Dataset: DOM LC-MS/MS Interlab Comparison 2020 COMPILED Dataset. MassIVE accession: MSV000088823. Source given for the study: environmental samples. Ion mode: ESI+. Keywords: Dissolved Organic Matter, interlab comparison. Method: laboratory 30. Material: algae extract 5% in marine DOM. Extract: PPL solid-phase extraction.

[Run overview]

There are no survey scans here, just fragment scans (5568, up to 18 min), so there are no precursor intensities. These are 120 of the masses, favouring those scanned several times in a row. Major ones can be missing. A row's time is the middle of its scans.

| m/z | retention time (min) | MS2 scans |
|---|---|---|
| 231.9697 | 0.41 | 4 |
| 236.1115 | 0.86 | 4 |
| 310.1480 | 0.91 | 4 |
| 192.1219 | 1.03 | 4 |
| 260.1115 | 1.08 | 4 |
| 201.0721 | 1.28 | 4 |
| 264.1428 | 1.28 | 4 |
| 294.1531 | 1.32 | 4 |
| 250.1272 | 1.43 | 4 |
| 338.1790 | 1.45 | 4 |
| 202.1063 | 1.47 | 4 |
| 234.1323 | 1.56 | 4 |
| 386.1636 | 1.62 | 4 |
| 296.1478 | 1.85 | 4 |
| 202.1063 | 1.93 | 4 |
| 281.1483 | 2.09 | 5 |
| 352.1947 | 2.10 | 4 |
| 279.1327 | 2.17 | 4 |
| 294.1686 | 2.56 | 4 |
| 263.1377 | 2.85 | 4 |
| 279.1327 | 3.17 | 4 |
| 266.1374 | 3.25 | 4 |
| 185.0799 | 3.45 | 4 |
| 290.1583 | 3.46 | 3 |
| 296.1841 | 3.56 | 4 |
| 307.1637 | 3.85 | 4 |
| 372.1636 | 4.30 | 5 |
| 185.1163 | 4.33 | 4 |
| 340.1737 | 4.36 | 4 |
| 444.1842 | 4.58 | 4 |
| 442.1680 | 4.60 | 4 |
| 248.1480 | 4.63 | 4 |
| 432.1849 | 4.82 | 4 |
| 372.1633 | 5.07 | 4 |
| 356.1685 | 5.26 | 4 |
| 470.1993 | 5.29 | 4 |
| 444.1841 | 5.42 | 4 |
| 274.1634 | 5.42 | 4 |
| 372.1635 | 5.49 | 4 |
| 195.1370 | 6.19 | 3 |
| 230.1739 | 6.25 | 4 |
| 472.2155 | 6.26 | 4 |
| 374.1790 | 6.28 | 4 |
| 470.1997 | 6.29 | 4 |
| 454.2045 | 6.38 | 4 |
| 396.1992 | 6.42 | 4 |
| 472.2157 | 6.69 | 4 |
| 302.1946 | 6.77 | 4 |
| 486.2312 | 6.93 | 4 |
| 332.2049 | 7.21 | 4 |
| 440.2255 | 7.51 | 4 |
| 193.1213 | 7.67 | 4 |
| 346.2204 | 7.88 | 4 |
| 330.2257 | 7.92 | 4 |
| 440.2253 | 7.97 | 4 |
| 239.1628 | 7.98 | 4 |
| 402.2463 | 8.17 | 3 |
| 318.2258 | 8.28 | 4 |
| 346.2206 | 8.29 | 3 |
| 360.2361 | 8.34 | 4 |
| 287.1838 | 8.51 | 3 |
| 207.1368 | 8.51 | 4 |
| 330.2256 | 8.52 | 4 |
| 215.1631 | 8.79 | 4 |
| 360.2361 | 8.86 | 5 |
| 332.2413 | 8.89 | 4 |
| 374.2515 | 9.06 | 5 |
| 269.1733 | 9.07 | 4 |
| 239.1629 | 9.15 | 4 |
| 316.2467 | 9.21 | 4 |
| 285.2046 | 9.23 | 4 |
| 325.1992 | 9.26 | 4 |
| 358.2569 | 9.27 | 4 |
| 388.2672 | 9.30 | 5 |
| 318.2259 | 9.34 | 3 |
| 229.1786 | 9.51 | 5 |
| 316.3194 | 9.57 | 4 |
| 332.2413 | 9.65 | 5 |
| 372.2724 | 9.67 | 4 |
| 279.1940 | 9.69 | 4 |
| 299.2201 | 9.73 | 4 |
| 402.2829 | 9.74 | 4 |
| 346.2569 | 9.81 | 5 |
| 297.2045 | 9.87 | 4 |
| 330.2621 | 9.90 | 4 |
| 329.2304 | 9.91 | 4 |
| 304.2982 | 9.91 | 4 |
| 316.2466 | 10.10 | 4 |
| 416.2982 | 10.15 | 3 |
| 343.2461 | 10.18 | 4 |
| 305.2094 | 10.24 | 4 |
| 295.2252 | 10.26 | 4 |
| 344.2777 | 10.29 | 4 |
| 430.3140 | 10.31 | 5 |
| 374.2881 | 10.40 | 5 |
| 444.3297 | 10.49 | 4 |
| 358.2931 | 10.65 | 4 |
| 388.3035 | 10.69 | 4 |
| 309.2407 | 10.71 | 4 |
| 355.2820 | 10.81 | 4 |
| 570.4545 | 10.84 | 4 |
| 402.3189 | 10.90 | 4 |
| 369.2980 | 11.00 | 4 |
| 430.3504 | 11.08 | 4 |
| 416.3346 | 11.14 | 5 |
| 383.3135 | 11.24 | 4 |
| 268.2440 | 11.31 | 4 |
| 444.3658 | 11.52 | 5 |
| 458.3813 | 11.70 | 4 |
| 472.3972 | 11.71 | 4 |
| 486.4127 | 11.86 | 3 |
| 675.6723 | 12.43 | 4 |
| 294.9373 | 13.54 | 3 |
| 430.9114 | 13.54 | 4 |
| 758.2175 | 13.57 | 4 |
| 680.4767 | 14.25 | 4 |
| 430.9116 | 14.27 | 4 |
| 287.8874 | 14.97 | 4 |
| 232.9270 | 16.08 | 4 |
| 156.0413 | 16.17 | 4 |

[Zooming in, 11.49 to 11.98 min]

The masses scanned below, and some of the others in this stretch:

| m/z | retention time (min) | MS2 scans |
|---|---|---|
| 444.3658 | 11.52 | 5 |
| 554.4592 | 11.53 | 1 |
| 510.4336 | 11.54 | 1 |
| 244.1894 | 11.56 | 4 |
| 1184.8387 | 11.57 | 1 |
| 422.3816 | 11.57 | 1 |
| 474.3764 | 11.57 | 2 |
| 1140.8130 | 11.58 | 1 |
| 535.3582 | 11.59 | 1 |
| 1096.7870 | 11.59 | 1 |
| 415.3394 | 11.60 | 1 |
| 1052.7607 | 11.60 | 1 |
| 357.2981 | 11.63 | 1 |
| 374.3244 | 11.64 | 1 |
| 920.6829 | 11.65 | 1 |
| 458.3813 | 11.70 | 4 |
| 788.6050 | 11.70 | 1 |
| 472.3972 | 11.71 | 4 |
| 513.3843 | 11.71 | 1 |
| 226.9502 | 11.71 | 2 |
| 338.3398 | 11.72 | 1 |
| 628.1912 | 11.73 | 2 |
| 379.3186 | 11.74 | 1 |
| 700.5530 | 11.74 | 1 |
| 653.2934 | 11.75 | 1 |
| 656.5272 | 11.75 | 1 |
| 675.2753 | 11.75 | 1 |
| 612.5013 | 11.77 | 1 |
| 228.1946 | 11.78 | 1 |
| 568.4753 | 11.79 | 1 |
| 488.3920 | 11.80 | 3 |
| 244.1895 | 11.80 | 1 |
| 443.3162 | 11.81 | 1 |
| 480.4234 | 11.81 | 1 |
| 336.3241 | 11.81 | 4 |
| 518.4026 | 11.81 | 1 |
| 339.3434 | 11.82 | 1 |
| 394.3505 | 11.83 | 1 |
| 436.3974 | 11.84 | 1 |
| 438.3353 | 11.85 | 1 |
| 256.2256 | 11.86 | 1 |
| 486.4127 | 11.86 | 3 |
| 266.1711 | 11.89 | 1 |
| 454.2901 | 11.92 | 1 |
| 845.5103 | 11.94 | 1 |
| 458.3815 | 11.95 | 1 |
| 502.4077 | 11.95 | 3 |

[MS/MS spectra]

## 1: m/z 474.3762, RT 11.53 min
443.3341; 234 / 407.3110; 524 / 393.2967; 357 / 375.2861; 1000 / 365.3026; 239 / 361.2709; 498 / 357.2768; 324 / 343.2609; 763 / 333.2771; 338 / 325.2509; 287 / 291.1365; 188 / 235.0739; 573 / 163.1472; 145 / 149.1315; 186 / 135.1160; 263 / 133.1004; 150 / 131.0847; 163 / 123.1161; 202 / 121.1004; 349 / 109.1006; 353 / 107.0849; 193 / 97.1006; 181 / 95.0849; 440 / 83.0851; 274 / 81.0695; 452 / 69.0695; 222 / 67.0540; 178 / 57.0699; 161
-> Ion C26H52NO6+, likely [M+NH4]+ of C26H48O6; structure open. This scan alone may not settle the call.
Assigned peaks: 57.0699 C4H9+ | 67.0540 C5H7+ | 69.0695 C5H9+ | 81.0695 C6H9+ | 83.0851 C6H11+ | 95.0849 C7H11+ | 97.1006 C7H13+ | 107.0849 C8H11+ | 109.1006 C8H13+ | 121.1004 C9H13+ | 123.1161 C9H15+ | 131.0847 C10H11+ | 133.1004 C10H13+ | 135.1160 C10H15+ | 149.1315 C11H17+ | 163.1472 C12H19+ | 343.2609 C23H35O2+ | 357.2768 C24H37O2+ | 361.2709 C23H37O3+ | 365.3026 C23H41O3+ | 393.2967 C24H41O4+ | 443.3341 C25H47O6+

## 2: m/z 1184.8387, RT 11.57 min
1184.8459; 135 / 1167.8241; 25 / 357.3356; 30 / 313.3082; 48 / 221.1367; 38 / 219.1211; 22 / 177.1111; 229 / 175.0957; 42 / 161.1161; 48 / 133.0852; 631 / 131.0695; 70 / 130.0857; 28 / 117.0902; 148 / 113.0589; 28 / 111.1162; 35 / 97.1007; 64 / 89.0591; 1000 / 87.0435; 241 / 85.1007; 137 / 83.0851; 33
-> Ion C58H122NO22+, likely [M+NH4]+ of C58H118O22; structure open.
Assigned peaks: 85.1007 C6H13+ | 87.0435 C4H7O2+ | 89.0591 C4H9O2+ | 97.1007 C7H13+ | 117.0902 C6H13O2+ | 131.0695 C6H11O3+ | 133.0852 C6H13O3+ | 161.1161 C8H17O3+ | 175.0957 C8H15O4+ | 177.1111 C8H17O4+ | 313.3082 C20H41O2+ | 1184.8459 precursor
Candidates for C58H118O22 [M+NH4]+, with the chance of each: CCCCCCCCCCCCCCCCOCCOCCOCCOCCOCCOCCOCCOCCOCCOCCOCCOCCOCCOCCOCCOCCOCCOCCOCCOCCOCCO: 0.21 | none of these: 0.79

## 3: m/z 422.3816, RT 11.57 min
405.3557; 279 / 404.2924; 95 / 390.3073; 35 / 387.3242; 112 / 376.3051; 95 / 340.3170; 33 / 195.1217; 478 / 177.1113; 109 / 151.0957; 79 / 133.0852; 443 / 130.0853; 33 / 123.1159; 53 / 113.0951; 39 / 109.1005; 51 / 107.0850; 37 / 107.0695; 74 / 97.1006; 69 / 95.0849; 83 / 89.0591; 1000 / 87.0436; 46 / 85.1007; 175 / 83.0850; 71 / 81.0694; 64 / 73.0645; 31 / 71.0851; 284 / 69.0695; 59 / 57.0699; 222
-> Tentatively 2-[2-[2-(2-pentadecoxyethoxy)ethoxy]ethoxy]ethanol, CCCCCCCCCCCCCCCOCCOCCOCCOCCO or a related isomer (C23H48O5, [M+NH4]+). Class: Organooxygen compounds.
Assigned peaks: 57.0699 C4H9+ | 69.0695 C5H9+ | 71.0851 C5H11+ | 81.0694 C6H9+ | 83.0850 C6H11+ | 85.1007 C6H13+ | 87.0436 C4H7O2+ | 95.0849 C7H11+ | 97.1006 C7H13+ | 107.0695 C4H11O3+ | 109.1005 C8H13+ | 123.1159 C9H15+ | 151.0957 C6H15O4+ | 195.1217 C8H19O5+ | 405.3557 C23H49O5+

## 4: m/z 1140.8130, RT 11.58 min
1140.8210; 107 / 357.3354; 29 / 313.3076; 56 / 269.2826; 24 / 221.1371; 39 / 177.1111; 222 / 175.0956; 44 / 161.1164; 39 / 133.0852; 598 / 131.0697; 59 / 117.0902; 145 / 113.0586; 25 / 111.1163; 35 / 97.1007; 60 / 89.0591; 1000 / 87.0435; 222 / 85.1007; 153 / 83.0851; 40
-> Tentatively Polyethylene glycol cetyl ether, CCCCCCCCCCCCCCCCOCCOCCOCCOCCOCCOCCOCCOCCOCCOCCOCCOCCOCCOCCOCCOCCOCCOCCOCCOCCO or a related isomer (C56H114O21, [M+NH4]+).
Assigned peaks: 83.0851 C6H11+ | 85.1007 C6H13+ | 87.0435 C4H7O2+ | 89.0591 C4H9O2+ | 97.1007 C7H13+ | 117.0902 C6H13O2+ | 131.0697 C6H11O3+ | 133.0852 C6H13O3+ | 175.0956 C8H15O4+ | 177.1111 C8H17O4+ | 313.3076 C20H41O2+ | 1140.8210 precursor
Candidates for C56H114O21 [M+NH4]+, with the chance of each: Polyethylene glycol cetyl ether, CCCCCCCCCCCCCCCCOCCOCCOCCOCCOCCOCCOCCOCCOCCOCCOCCOCCOCCOCCOCCOCCOCCOCCOCCOCCO: 0.37 | none of these: 0.63

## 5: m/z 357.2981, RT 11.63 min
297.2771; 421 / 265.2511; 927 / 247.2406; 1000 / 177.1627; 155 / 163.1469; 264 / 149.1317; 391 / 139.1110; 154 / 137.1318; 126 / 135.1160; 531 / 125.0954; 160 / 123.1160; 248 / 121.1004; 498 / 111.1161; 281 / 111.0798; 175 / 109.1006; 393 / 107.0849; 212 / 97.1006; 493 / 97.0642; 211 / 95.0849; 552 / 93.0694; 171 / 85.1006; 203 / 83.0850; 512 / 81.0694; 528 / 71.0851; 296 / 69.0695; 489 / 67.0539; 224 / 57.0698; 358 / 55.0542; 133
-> Lipid MG 18:1 (C21H40O4, [M+H]+), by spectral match. The chain is known only by its carbons and double bonds. (monoacylglycerol).
Assigned peaks: 55.0542 C4H7+ | 57.0698 C4H9+ | 67.0539 C5H7+ | 69.0695 C5H9+ | 71.0851 C5H11+ | 81.0694 C6H9+ | 83.0850 C6H11+ | 85.1006 C6H13+ | 93.0694 C7H9+ | 95.0849 C7H11+ | 97.0642 C6H9O+ | 97.1006 C7H13+ | 107.0849 C8H11+ | 109.1006 C8H13+ | 111.0798 C7H11O+ | 111.1161 C8H15+ | 121.1004 C9H13+ | 123.1160 C9H15+ | 125.0954 C8H13O+ | 135.1160 C10H15+ | 137.1318 C10H17+ | 139.1110 C9H15O+ | 149.1317 C11H17+ | 163.1469 C12H19+ | 177.1627 C13H21+ | 247.2406 C18H31+ | 265.2511 C18H33O+

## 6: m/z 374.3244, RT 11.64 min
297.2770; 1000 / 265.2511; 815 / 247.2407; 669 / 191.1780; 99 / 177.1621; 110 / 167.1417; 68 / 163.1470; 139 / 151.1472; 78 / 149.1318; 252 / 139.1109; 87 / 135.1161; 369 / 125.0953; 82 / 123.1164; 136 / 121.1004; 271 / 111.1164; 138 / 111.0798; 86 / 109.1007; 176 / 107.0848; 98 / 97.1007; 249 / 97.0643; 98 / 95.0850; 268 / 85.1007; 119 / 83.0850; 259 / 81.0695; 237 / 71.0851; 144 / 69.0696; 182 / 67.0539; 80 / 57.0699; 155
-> Elutes with scan 5, and together they fit one molecule, C21H40O4, as [M+H]+ there and [M+NH4]+ here. That would make the ion C21H44NO4+.
Assigned peaks: 57.0699 C4H9+ | 67.0539 C5H7+ | 69.0696 C5H9+ | 71.0851 C5H11+ | 81.0695 C6H9+ | 83.0850 C6H11+ | 85.1007 C6H13+ | 95.0850 C7H11+ | 97.0643 C6H9O+ | 97.1007 C7H13+ | 107.0848 C8H11+ | 109.1007 C8H13+ | 111.0798 C7H11O+ | 111.1164 C8H15+ | 121.1004 C9H13+ | 123.1164 C9H15+ | 125.0953 C8H13O+ | 135.1161 C10H15+ | 139.1109 C9H15O+ | 149.1318 C11H17+ | 151.1472 C11H19+ | 163.1470 C12H19+ | 167.1417 C11H19O+ | 177.1621 C13H21+ | 191.1780 C14H23+ | 247.2407 C18H31+ | 265.2511 C18H33O+ | 297.2770 C19H37O2+

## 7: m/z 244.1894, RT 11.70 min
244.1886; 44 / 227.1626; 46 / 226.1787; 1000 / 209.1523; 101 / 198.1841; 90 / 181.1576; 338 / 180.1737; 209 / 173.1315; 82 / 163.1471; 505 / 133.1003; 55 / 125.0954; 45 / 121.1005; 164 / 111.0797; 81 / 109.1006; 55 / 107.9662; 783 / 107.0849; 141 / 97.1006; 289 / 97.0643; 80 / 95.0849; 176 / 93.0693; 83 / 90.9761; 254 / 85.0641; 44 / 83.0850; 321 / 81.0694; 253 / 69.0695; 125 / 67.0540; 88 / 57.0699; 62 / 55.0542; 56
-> Ion C13H26NO3+, likely [M+H]+ of C13H25NO3; structure open.
Assigned peaks: 55.0542 C4H7+ | 57.0699 C4H9+ | 67.0540 C5H7+ | 69.0695 C5H9+ | 81.0694 C6H9+ | 83.0850 C6H11+ | 85.0641 C5H9O+ | 93.0693 C7H9+ | 95.0849 C7H11+ | 97.0643 C6H9O+ | 97.1006 C7H13+ | 107.0849 C8H11+ | 109.1006 C8H13+ | 111.0797 C7H11O+ | 121.1005 C9H13+ | 125.0954 C8H13O+ | 133.1003 C10H13+ | 163.1471 C12H19+ | 173.1315 C13H17+ | 180.1737 C12H22N+ | 181.1576 C12H21O+ | 198.1841 C12H24NO+ | 209.1523 C13H21O2+ | 226.1787 C13H24NO2+ | 227.1626 C13H23O3+ | 244.1886 precursor
Candidates for C13H25NO3 [M+H]+, with the chance of each: 13-amino-13-oxotridecanoic acid, NC(=O)CCCCCCCCCCCC(=O)O (in silico): 0.12 | none of these: 0.88

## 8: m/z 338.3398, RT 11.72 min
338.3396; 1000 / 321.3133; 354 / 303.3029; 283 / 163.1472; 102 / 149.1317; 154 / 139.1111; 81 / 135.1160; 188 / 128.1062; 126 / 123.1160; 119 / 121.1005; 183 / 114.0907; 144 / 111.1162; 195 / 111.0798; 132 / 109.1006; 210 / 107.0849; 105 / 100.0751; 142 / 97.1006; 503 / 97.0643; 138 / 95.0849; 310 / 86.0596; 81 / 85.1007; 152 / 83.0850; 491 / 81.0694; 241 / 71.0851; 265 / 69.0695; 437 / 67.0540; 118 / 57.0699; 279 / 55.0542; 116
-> Lipid FA 22:1 amide (C22H43NO, [M+H]+), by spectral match. The chain is known only by its carbons and double bonds. Compound class: fatty acid amide.
Assigned peaks: 55.0542 C4H7+ | 57.0699 C4H9+ | 67.0540 C5H7+ | 69.0695 C5H9+ | 71.0851 C5H11+ | 81.0694 C6H9+ | 83.0850 C6H11+ | 85.1007 C6H13+ | 86.0596 C4H8NO+ | 95.0849 C7H11+ | 97.0643 C6H9O+ | 97.1006 C7H13+ | 100.0751 C5H10NO+ | 107.0849 C8H11+ | 109.1006 C8H13+ | 111.0798 C7H11O+ | 111.1162 C8H15+ | 114.0907 C6H12NO+ | 121.1005 C9H13+ | 123.1160 C9H15+ | 128.1062 C7H14NO+ | 135.1160 C10H15+ | 139.1111 C9H15O+ | 149.1317 C11H17+ | 163.1472 C12H19+ | 303.3029 C22H39+ | 321.3133 C22H41O+ | 338.3396 precursor

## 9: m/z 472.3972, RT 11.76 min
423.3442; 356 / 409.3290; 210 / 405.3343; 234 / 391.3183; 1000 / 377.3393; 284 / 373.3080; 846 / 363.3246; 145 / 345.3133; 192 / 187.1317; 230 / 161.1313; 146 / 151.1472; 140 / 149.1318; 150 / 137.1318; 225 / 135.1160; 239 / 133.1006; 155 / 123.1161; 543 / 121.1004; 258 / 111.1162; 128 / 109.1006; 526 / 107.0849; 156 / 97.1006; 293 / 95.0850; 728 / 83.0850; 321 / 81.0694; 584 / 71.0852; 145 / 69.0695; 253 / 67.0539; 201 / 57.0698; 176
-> Composition C27H54NO5+; not identified further.
Assigned peaks: 57.0698 C4H9+ | 67.0539 C5H7+ | 69.0695 C5H9+ | 71.0852 C5H11+ | 81.0694 C6H9+ | 83.0850 C6H11+ | 95.0850 C7H11+ | 97.1006 C7H13+ | 107.0849 C8H11+ | 109.1006 C8H13+ | 111.1162 C8H15+ | 121.1004 C9H13+ | 123.1161 C9H15+ | 133.1006 C10H13+ | 135.1160 C10H15+ | 137.1318 C10H17+ | 149.1318 C11H17+ | 151.1472 C11H19+ | 161.1313 C12H17+ | 187.1317 C10H19O3+ | 345.3133 C24H41O+ | 363.3246 C24H43O2+ | 373.3080 C25H41O2+ | 377.3393 C25H45O2+ | 391.3183 C25H43O3+ | 405.3343 C26H45O3+ | 409.3290 C25H45O4+ | 423.3442 C26H47O4+

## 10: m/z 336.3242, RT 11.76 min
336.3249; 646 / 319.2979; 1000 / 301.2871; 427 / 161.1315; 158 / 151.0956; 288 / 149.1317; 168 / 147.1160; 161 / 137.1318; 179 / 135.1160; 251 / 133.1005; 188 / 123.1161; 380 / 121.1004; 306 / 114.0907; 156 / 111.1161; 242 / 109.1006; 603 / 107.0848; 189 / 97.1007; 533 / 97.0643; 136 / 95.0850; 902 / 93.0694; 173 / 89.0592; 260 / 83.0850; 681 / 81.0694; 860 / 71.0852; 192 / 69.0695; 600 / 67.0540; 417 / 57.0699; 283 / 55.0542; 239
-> Ion C22H42NO+, likely [M+H]+ of C22H41NO; structure open.
Assigned peaks: 55.0542 C4H7+ | 57.0699 C4H9+ | 67.0540 C5H7+ | 69.0695 C5H9+ | 71.0852 C5H11+ | 81.0694 C6H9+ | 83.0850 C6H11+ | 93.0694 C7H9+ | 95.0850 C7H11+ | 97.0643 C6H9O+ | 97.1007 C7H13+ | 107.0848 C8H11+ | 109.1006 C8H13+ | 111.1161 C8H15+ | 114.0907 C6H12NO+ | 121.1004 C9H13+ | 123.1161 C9H15+ | 133.1005 C10H13+ | 135.1160 C10H15+ | 137.1318 C10H17+ | 147.1160 C11H15+ | 149.1317 C11H17+ | 161.1315 C12H17+ | 301.2871 C22H37+ | 319.2979 C22H39O+ | 336.3249 precursor

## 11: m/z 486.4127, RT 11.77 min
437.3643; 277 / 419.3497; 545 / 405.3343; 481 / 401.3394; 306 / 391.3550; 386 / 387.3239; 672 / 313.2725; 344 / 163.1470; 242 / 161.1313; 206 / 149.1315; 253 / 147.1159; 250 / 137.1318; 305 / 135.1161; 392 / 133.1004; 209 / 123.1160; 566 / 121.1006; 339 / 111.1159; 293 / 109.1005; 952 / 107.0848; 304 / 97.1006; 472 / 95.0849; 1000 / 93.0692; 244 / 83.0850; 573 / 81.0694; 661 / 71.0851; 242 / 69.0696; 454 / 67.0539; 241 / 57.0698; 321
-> Composition C28H56NO5+; not identified further.
Assigned peaks: 57.0698 C4H9+ | 67.0539 C5H7+ | 69.0696 C5H9+ | 71.0851 C5H11+ | 81.0694 C6H9+ | 83.0850 C6H11+ | 93.0692 C7H9+ | 95.0849 C7H11+ | 97.1006 C7H13+ | 107.0848 C8H11+ | 109.1005 C8H13+ | 111.1159 C8H15+ | 121.1006 C9H13+ | 123.1160 C9H15+ | 133.1004 C10H13+ | 135.1161 C10H15+ | 137.1318 C10H17+ | 147.1159 C11H15+ | 149.1315 C11H17+ | 161.1313 C12H17+ | 163.1470 C12H19+ | 313.2725 C19H37O3+ | 387.3239 C26H43O2+ | 391.3550 C26H47O2+ | 401.3394 C27H45O2+ | 405.3343 C26H45O3+ | 419.3497 C27H47O3+

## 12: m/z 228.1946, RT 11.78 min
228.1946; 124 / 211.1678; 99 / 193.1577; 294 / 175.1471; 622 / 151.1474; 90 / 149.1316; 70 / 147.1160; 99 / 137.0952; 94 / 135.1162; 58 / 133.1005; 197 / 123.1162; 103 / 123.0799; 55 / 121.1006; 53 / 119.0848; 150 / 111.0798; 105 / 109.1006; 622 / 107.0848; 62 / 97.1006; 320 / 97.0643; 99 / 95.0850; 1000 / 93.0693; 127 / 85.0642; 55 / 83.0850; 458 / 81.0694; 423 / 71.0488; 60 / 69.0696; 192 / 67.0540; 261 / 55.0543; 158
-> Composition C13H26NO2+; not identified further. Class: Fatty Acyls.
Assigned peaks: 55.0543 C4H7+ | 67.0540 C5H7+ | 69.0696 C5H9+ | 71.0488 C4H7O+ | 81.0694 C6H9+ | 83.0850 C6H11+ | 85.0642 C5H9O+ | 93.0693 C7H9+ | 95.0850 C7H11+ | 97.0643 C6H9O+ | 97.1006 C7H13+ | 107.0848 C8H11+ | 109.1006 C8H13+ | 111.0798 C7H11O+ | 119.0848 C9H11+ | 121.1006 C9H13+ | 123.0799 C8H11O+ | 123.1162 C9H15+ | 133.1005 C10H13+ | 135.1162 C10H15+ | 147.1160 C11H15+ | 149.1316 C11H17+ | 151.1474 C11H19+ | 175.1471 C13H19+ | 193.1577 C13H21O+ | 211.1678 C13H23O2+ | 228.1946 precursor

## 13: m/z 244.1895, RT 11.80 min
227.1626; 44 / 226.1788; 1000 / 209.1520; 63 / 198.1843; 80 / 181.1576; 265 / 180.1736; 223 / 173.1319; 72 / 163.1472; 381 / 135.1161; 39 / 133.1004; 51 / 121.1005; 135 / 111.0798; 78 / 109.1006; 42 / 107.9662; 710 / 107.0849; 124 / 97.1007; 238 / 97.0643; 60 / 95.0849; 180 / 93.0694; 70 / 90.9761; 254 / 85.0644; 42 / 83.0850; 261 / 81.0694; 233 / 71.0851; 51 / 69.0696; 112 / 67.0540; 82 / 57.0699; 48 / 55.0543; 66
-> Ion C13H26NO3+, likely [M+H]+ of C13H25NO3; structure open.
Assigned peaks: 55.0543 C4H7+ | 57.0699 C4H9+ | 67.0540 C5H7+ | 69.0696 C5H9+ | 71.0851 C5H11+ | 81.0694 C6H9+ | 83.0850 C6H11+ | 85.0644 C5H9O+ | 93.0694 C7H9+ | 95.0849 C7H11+ | 97.0643 C6H9O+ | 97.1007 C7H13+ | 107.0849 C8H11+ | 109.1006 C8H13+ | 111.0798 C7H11O+ | 121.1005 C9H13+ | 133.1004 C10H13+ | 163.1472 C12H19+ | 173.1319 C13H17+ | 180.1736 C12H22N+ | 181.1576 C12H21O+ | 198.1843 C12H24NO+ | 209.1520 C13H21O2+ | 226.1788 C13H24NO2+ | 227.1626 C13H23O3+
Candidates for C13H25NO3 [M+H]+, with the chance of each: 13-amino-13-oxotridecanoic acid, NC(=O)CCCCCCCCCCCC(=O)O (in silico): 0.12 | none of these: 0.88

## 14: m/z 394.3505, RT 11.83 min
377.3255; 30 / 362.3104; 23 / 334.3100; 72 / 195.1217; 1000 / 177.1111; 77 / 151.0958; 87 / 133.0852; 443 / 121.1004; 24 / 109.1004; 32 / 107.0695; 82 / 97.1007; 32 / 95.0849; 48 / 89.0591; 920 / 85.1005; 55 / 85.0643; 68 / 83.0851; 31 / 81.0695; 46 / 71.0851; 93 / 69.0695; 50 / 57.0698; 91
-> Ion C21H48NO5+, likely [M+NH4]+ of C21H44O5; structure open. Class: Organooxygen compounds.
Assigned peaks: 57.0698 C4H9+ | 69.0695 C5H9+ | 71.0851 C5H11+ | 81.0695 C6H9+ | 85.0643 C5H9O+ | 85.1005 C6H13+ | 95.0849 C7H11+ | 107.0695 C4H11O3+ | 151.0958 C6H15O4+ | 195.1217 C8H19O5+

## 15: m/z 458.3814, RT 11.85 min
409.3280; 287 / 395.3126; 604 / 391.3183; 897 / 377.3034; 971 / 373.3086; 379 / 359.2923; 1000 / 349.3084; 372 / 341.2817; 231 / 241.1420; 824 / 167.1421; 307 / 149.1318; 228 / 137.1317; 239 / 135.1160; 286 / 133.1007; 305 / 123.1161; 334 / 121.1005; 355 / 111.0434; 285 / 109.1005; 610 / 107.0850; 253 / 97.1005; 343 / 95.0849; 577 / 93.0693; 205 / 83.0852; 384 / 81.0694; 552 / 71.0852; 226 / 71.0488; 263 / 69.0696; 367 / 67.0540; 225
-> Ion C26H52NO5+, likely [M+NH4]+ of C26H48O5; structure open.
Assigned peaks: 67.0540 C5H7+ | 69.0696 C5H9+ | 71.0488 C4H7O+ | 71.0852 C5H11+ | 81.0694 C6H9+ | 83.0852 C6H11+ | 93.0693 C7H9+ | 95.0849 C7H11+ | 97.1005 C7H13+ | 107.0850 C8H11+ | 109.1005 C8H13+ | 111.0434 C6H7O2+ | 121.1005 C9H13+ | 123.1161 C9H15+ | 133.1007 C10H13+ | 135.1160 C10H15+ | 137.1317 C10H17+ | 149.1318 C11H17+ | 167.1421 C11H19O+ | 241.1420 C13H21O4+ | 341.2817 C24H37O+ | 349.3084 C23H41O2+ | 359.2923 C24H39O2+ | 373.3086 C25H41O2+ | 377.3034 C24H41O3+ | 391.3183 C25H43O3+ | 395.3126 C24H43O4+ | 409.3280 C25H45O4+

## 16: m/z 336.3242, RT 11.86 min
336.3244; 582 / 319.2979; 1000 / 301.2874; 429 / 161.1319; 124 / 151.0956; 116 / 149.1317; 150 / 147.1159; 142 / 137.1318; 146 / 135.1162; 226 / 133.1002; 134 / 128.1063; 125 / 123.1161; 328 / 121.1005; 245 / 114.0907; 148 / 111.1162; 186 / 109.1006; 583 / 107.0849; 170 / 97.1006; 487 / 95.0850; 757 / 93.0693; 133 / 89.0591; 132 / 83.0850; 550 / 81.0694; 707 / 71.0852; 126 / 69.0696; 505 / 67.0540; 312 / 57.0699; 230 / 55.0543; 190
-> Composition C22H42NO+; not identified further.
Assigned peaks: 55.0543 C4H7+ | 57.0699 C4H9+ | 67.0540 C5H7+ | 69.0696 C5H9+ | 71.0852 C5H11+ | 81.0694 C6H9+ | 83.0850 C6H11+ | 93.0693 C7H9+ | 95.0850 C7H11+ | 97.1006 C7H13+ | 107.0849 C8H11+ | 109.1006 C8H13+ | 111.1162 C8H15+ | 114.0907 C6H12NO+ | 121.1005 C9H13+ | 123.1161 C9H15+ | 128.1063 C7H14NO+ | 133.1002 C10H13+ | 135.1162 C10H15+ | 137.1318 C10H17+ | 147.1159 C11H15+ | 149.1317 C11H17+ | 161.1319 C12H17+ | 301.2874 C22H37+ | 319.2979 C22H39O+ | 336.3244 precursor

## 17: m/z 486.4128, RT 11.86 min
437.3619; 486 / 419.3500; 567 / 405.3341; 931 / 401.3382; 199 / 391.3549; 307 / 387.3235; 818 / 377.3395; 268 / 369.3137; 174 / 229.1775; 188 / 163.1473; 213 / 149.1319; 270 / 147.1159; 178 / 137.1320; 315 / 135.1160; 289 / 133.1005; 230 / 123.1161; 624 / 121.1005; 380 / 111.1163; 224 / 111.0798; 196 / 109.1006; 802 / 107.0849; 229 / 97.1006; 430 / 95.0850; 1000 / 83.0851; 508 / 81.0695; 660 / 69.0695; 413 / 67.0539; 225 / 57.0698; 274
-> Ion C28H56NO5+, likely [M+NH4]+ of C28H52O5; structure open.
Assigned peaks: 57.0698 C4H9+ | 67.0539 C5H7+ | 69.0695 C5H9+ | 81.0695 C6H9+ | 83.0851 C6H11+ | 95.0850 C7H11+ | 97.1006 C7H13+ | 107.0849 C8H11+ | 109.1006 C8H13+ | 111.0798 C7H11O+ | 111.1163 C8H15+ | 121.1005 C9H13+ | 123.1161 C9H15+ | 133.1005 C10H13+ | 135.1160 C10H15+ | 137.1320 C10H17+ | 147.1159 C11H15+ | 149.1319 C11H17+ | 163.1473 C12H19+ | 369.3137 C26H41O+ | 377.3395 C25H45O2+ | 387.3235 C26H43O2+ | 391.3549 C26H47O2+ | 401.3382 C27H45O2+ | 405.3341 C26H45O3+ | 419.3500 C27H47O3+

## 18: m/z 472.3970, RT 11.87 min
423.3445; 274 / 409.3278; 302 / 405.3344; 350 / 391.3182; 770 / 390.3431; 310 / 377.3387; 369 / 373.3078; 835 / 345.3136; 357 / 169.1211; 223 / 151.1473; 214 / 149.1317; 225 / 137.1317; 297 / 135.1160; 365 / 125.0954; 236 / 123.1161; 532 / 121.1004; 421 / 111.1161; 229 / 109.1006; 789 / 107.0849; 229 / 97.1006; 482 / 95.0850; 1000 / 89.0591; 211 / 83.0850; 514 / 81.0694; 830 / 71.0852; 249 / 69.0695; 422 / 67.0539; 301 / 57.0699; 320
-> Composition C27H54NO5+; not identified further.
Assigned peaks: 57.0699 C4H9+ | 67.0539 C5H7+ | 69.0695 C5H9+ | 71.0852 C5H11+ | 81.0694 C6H9+ | 83.0850 C6H11+ | 95.0850 C7H11+ | 97.1006 C7H13+ | 107.0849 C8H11+ | 109.1006 C8H13+ | 111.1161 C8H15+ | 121.1004 C9H13+ | 123.1161 C9H15+ | 125.0954 C8H13O+ | 135.1160 C10H15+ | 137.1317 C10H17+ | 149.1317 C11H17+ | 151.1473 C11H19+ | 169.1211 C10H17O2+ | 345.3136 C24H41O+ | 373.3078 C25H41O2+ | 377.3387 C25H45O2+ | 391.3182 C25H43O3+ | 405.3344 C26H45O3+ | 409.3278 C25H45O4+ | 423.3445 C26H47O4+

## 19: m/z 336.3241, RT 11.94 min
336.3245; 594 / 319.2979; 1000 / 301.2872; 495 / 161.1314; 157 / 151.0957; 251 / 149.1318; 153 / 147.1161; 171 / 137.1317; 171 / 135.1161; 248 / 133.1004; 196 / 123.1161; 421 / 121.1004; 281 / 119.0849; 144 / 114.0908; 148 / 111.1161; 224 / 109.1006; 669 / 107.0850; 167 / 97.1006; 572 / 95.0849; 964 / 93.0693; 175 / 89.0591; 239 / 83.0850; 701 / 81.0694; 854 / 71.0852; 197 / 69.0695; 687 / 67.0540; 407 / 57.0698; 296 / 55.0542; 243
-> Ion C22H42NO+, likely [M+H]+ of C22H41NO; structure open.
Assigned peaks: 55.0542 C4H7+ | 57.0698 C4H9+ | 67.0540 C5H7+ | 69.0695 C5H9+ | 71.0852 C5H11+ | 81.0694 C6H9+ | 83.0850 C6H11+ | 93.0693 C7H9+ | 95.0849 C7H11+ | 97.1006 C7H13+ | 107.0850 C8H11+ | 109.1006 C8H13+ | 111.1161 C8H15+ | 114.0908 C6H12NO+ | 119.0849 C9H11+ | 121.1004 C9H13+ | 123.1161 C9H15+ | 133.1004 C10H13+ | 135.1161 C10H15+ | 137.1317 C10H17+ | 147.1161 C11H15+ | 149.1318 C11H17+ | 161.1314 C12H17+ | 301.2872 C22H37+ | 319.2979 C22H39O+ | 336.3245 precursor

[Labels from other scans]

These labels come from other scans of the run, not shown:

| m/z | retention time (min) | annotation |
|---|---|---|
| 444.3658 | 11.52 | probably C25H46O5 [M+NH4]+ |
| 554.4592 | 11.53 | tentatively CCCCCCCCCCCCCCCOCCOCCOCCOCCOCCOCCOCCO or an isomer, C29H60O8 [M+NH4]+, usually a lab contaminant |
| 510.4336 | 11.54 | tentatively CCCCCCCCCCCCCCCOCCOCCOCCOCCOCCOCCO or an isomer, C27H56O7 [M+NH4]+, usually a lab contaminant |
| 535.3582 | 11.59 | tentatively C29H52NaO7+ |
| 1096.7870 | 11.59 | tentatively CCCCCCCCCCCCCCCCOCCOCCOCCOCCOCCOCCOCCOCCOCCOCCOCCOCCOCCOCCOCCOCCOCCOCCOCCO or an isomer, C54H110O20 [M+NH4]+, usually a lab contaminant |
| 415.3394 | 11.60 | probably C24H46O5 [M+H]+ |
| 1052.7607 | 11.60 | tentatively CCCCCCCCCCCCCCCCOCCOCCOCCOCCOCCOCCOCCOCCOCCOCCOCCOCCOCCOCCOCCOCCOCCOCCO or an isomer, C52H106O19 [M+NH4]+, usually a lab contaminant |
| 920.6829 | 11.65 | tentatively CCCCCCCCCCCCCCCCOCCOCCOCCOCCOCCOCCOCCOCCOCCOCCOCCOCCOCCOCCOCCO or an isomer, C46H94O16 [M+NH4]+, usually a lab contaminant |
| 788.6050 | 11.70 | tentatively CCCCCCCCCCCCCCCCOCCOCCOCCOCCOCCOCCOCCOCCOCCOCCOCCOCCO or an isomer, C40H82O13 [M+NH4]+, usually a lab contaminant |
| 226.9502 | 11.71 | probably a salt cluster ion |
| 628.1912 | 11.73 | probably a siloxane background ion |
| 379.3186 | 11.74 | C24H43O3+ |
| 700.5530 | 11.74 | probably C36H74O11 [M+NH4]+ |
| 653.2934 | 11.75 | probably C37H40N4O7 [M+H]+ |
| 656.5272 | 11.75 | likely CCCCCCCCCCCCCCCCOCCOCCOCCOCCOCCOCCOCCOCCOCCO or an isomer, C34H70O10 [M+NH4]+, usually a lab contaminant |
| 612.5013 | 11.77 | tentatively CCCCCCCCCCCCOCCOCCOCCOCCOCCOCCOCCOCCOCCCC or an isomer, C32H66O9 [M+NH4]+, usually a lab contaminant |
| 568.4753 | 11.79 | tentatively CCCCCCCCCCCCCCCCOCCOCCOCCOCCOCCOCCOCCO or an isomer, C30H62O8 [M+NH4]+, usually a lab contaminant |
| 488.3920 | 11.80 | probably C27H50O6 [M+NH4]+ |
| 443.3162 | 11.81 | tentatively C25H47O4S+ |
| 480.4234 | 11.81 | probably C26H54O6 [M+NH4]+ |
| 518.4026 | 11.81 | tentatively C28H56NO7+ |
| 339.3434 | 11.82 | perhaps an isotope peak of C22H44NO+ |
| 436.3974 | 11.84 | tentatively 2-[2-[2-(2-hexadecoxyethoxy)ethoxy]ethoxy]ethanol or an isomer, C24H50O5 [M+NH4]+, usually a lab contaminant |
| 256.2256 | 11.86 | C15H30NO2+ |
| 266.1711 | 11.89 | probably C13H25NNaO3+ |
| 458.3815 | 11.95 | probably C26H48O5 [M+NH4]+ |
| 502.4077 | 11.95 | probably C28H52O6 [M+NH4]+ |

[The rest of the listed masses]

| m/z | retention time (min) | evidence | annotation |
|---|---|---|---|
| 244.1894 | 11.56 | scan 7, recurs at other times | probably C13H25NO3 [M+H]+ (perhaps background, or a peak's tail) |
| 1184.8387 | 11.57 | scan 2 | probably C58H118O22 [M+NH4]+ |
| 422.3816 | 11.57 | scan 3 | tentatively 2-[2-[2-(2-pentadecoxyethoxy)ethoxy]ethoxy]ethanol or an isomer, C23H48O5 [M+NH4]+, usually a lab contaminant |
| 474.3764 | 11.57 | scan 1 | probably C26H48O6 [M+NH4]+ |
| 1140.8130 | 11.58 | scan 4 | tentatively Polyethylene glycol cetyl ether or an isomer, C56H114O21 [M+NH4]+, usually a lab contaminant |
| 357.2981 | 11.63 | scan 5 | putatively MG 18:1, C21H40O4 [M+H]+ |
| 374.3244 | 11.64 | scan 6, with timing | probably [M+NH4]+ of the molecule that gives 357.2981 (putatively MG 18:1) |
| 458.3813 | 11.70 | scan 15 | probably C26H48O5 [M+NH4]+ |
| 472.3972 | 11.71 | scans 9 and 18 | C27H54NO5+ |
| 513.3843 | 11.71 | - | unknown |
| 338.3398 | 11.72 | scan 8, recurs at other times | putatively FA 22:1 amide, C22H43NO [M+H]+, usually a lab contaminant (perhaps background, or a peak's tail) |
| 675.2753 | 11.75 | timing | probably [M+Na]+ of the molecule that gives 653.2934 (C37H40N4O7) |
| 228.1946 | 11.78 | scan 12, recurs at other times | C13H26NO2+ (perhaps background, or a peak's tail) |
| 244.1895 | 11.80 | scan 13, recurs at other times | probably C13H25NO3 [M+H]+ (perhaps background, or a peak's tail) |
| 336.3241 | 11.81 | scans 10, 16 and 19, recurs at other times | probably C22H41NO [M+H]+ (perhaps background, or a peak's tail) |
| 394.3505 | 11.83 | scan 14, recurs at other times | probably C21H44O5 [M+NH4]+ (perhaps background, or a peak's tail) |
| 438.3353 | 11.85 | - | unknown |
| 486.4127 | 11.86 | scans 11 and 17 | probably C28H52O5 [M+NH4]+ |
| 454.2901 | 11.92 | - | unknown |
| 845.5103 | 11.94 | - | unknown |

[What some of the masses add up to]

- At 11.63 min, 2 masses probably come from one molecule, putatively MG 18:1 (C21H40O4): 357.2981 [M+H]+ and 374.3244 [M+NH4]+.
- At 11.75 min, 2 masses probably come from one molecule, C37H40N4O7: 653.2934 [M+H]+ and 675.2753 [M+Na]+.